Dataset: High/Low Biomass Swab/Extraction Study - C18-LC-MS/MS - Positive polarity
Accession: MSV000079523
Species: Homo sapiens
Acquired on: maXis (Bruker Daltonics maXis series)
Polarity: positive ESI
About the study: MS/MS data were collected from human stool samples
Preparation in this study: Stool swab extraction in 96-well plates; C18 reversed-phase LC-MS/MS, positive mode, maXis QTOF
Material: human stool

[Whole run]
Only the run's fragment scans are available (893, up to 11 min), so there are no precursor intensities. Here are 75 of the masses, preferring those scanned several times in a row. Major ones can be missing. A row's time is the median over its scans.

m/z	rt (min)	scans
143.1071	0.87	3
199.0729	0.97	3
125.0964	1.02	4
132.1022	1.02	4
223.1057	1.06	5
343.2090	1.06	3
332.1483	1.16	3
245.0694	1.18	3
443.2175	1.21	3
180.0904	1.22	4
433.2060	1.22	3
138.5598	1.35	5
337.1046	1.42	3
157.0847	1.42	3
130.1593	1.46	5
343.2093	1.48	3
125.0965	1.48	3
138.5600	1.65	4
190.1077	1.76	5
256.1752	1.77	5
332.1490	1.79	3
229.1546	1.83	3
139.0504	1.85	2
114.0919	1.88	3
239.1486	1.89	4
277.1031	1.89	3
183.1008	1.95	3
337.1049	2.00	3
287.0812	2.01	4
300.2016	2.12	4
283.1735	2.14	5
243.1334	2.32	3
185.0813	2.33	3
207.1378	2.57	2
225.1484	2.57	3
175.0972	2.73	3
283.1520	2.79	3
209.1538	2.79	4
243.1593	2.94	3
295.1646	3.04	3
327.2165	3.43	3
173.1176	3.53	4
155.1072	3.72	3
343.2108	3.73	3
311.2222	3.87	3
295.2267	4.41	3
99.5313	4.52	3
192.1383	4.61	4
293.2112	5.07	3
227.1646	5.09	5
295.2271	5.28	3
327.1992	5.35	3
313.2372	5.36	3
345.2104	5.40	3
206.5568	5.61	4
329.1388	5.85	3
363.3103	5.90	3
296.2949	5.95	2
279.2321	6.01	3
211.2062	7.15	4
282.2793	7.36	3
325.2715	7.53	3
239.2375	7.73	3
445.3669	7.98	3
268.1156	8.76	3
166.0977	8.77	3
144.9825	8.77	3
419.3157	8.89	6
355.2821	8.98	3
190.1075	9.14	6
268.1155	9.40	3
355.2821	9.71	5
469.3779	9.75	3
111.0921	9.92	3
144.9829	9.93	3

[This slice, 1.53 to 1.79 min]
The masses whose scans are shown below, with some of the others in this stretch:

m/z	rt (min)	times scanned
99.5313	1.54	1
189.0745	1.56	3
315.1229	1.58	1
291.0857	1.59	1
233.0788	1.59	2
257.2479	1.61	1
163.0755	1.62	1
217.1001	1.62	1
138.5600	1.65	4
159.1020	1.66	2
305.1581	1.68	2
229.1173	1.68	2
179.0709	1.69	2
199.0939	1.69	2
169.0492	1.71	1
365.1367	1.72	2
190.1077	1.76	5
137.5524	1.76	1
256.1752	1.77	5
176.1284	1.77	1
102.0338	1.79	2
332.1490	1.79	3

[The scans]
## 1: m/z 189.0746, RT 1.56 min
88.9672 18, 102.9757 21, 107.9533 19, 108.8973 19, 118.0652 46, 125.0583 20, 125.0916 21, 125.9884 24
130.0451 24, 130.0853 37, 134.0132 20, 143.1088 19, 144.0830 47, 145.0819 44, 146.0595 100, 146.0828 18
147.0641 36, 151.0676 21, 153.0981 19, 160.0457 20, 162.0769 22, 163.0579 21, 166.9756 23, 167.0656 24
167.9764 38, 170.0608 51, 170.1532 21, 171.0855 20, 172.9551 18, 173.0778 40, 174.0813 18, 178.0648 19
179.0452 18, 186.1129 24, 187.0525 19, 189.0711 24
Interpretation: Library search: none. No formula scored well. Precursor loses HCl to 153.0981, CH2O2 + H2O to 125.0583.

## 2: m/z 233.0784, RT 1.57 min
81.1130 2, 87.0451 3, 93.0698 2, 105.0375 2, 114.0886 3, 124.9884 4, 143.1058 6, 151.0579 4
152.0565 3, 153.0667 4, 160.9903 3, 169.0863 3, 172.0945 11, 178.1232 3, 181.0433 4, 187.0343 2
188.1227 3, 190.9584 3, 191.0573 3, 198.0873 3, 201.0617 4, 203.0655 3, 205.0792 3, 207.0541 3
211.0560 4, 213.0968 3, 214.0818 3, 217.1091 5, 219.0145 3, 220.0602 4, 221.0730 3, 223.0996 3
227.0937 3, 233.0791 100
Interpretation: Tentative composition C11H14NaO4+. Another ion of the same compound would help confirm this.

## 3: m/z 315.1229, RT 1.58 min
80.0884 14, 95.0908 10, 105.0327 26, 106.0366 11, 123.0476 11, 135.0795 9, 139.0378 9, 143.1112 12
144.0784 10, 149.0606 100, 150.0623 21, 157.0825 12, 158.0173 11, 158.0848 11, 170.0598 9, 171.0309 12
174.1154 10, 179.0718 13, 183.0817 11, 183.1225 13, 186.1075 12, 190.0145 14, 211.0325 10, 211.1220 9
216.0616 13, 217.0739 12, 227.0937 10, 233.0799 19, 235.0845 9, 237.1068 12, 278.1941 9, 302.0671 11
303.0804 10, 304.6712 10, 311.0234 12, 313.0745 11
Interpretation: C18H19O5+; most likely C18H18O5 as [M+H]+. No structure assigned. Much of the strong signal is not assigned to this ion.

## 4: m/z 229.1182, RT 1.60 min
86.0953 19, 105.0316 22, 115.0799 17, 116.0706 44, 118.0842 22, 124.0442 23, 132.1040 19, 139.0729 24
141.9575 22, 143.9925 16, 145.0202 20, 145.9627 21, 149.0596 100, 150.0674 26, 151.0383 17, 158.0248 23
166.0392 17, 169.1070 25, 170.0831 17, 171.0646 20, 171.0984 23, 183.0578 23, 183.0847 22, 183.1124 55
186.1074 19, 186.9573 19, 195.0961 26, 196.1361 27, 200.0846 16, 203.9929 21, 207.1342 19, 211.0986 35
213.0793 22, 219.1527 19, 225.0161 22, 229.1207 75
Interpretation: The ion is C10H17N2O4+. A better scan would help confirm this. Much of the strong signal is not assigned to this ion.

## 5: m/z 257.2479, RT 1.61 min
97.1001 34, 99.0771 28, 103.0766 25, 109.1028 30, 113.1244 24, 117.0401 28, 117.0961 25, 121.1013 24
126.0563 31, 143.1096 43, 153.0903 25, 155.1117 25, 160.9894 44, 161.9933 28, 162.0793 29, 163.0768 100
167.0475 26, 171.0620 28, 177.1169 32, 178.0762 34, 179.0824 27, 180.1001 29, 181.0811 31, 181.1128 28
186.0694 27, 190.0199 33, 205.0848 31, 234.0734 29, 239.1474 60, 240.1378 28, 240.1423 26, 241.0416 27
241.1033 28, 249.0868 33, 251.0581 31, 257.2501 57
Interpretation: Tentative composition C16H33O2+. Much of the strong signal is not assigned to this ion.

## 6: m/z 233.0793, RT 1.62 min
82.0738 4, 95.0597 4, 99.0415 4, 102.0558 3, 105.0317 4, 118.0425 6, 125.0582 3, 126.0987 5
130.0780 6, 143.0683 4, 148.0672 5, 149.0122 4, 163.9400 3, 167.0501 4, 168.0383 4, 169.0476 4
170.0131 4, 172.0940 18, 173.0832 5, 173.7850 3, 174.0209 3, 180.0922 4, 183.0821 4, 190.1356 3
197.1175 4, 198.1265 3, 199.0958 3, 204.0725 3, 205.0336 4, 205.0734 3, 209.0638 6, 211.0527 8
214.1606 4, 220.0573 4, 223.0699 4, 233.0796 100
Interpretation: Tentative composition C11H14NaO4+. Another ion of the same compound would help confirm this.

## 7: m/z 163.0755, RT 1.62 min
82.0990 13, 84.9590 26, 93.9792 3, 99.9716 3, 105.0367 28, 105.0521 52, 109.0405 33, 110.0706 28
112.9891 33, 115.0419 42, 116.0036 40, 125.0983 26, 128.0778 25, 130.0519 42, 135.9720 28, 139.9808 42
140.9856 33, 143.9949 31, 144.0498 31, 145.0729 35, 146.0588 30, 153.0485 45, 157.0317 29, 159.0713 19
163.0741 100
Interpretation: Tentative composition C10H11O2+. A better scan would help confirm this. Much of the strong signal is not assigned to this ion.

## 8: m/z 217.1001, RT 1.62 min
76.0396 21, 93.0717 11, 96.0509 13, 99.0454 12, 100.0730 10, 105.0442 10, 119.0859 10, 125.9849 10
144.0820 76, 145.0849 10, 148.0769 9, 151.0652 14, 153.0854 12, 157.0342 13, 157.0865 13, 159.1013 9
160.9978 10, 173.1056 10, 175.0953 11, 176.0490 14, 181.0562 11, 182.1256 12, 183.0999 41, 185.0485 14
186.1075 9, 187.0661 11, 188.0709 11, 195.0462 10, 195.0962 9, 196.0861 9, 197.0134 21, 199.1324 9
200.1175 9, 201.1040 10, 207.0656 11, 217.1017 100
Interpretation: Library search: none. No formula scored well. By mass alone: 99.0454 C5H7O2+, 76.0396 C2H6NO2+.

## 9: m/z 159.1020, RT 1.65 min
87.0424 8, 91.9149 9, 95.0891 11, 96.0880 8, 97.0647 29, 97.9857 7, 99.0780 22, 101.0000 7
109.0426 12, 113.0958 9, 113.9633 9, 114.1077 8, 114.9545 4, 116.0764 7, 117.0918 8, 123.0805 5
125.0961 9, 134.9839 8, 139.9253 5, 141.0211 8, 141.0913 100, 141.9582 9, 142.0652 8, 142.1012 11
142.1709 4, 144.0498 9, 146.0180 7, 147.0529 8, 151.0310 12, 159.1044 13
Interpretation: The ion is C8H15O3+. (p = 0.98).
Peaks: 141.0913: C8H13O2+ (loss of H2O); 123.0805: C8H11O+ (loss of 2 H2O); 117.0918: C6H13O2+ (loss of C2H2O); 113.0958: C7H13O+ (loss of CH2O2); 97.0647: C6H9O+ (loss of C2H6O2)

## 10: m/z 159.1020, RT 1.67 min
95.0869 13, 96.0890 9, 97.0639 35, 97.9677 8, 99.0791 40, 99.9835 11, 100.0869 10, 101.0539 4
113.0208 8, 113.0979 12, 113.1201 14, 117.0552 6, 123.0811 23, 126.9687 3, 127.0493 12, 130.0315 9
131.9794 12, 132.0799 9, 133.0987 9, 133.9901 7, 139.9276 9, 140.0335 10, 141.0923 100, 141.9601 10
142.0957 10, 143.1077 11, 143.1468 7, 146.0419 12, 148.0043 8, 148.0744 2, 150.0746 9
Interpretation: C8H15O3+; most likely C8H14O3 as [M+H]+. No structure assigned. (p = 0.75).
Peaks: 141.0923: C8H13O2+ (loss of H2O); 123.0811: C8H11O+ (loss of 2 H2O); 117.0552: C5H9O3+ (loss of C3H6); 99.0791: C6H11O+ (loss of C2H4O2); 97.0639: C6H9O+ (loss of C2H6O2); 95.0869: C7H11+ (loss of CH2O2 + H2O)

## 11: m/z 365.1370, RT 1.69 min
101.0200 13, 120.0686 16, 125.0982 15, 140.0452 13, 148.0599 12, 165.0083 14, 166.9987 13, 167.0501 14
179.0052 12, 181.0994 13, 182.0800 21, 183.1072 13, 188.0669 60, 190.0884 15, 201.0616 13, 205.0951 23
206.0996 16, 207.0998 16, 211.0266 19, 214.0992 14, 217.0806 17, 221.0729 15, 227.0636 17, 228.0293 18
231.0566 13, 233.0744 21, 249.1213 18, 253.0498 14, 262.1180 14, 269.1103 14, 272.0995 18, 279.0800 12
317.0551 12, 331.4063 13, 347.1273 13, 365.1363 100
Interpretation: Tentative composition C20H22NaO5+. Another ion of the same compound would help confirm this. Much of the strong signal is not assigned to this ion.

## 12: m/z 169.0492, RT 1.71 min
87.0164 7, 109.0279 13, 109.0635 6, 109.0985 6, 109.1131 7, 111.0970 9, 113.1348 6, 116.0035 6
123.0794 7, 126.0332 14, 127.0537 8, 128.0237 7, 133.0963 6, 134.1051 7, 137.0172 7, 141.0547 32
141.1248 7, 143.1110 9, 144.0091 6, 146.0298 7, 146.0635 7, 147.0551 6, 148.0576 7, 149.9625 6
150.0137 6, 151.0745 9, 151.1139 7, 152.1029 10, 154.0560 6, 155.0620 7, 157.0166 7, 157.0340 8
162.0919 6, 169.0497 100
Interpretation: Tentative composition C8H9O4+.

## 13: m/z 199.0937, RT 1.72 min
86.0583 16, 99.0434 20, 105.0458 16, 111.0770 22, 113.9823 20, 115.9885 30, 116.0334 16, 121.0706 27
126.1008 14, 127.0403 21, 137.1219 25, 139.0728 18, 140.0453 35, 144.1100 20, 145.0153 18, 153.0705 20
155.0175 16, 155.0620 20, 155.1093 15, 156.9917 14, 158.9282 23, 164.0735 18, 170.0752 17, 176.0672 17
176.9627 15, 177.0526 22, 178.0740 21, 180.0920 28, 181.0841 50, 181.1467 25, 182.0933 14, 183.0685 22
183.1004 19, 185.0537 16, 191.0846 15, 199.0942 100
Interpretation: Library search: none. No formula scored well. Precursor loses H2O to 181.0841, C2H4O2 to 139.0728.

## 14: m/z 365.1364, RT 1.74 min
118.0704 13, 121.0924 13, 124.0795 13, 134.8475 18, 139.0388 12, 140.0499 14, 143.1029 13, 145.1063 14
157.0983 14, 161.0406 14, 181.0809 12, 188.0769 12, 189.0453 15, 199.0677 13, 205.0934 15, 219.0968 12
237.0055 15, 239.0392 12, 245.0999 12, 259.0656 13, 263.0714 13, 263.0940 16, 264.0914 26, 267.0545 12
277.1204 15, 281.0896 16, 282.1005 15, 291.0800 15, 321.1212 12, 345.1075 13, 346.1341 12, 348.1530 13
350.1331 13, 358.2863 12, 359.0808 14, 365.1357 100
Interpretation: Tentative composition C20H22NaO5+. Another ion of the same compound would help confirm this. Much of the strong signal is not assigned to this ion.

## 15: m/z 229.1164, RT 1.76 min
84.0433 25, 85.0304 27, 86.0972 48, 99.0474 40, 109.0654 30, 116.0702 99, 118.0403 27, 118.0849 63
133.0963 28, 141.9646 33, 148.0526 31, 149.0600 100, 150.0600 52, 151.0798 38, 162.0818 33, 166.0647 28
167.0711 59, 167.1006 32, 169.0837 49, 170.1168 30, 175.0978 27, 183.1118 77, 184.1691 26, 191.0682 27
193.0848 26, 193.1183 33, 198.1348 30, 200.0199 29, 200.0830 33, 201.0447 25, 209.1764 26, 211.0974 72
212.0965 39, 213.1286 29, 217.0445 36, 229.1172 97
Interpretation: Tentative composition C10H17N2O4+. A better scan would help confirm this.

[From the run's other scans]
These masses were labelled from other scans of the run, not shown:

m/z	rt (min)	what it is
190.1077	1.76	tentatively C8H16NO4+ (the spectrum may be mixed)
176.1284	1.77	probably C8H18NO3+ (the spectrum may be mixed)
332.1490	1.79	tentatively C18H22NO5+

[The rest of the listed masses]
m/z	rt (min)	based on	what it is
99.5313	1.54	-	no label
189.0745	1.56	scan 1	no label
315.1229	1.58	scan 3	probably C18H18O5 [M+H]+ (the spectrum may be mixed)
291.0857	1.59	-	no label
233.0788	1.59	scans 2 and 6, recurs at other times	tentatively C11H14NaO4+ (perhaps background, or a peak's tail)
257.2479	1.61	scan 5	tentatively C16H33O2+ (the spectrum may be mixed)
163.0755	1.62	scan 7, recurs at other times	tentatively C10H11O2+ (the spectrum may be mixed) (perhaps background, or a peak's tail)
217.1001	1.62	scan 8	no label
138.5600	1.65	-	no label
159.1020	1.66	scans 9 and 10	probably C8H14O3 [M+H]+
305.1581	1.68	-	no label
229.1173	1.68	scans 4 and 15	probably C10H17N2O4+ (the spectrum may be mixed)
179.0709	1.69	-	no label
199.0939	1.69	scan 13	no label
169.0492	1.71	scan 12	tentatively C8H9O4+
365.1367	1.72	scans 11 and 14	tentatively C20H22NaO5+ (the spectrum may be mixed)
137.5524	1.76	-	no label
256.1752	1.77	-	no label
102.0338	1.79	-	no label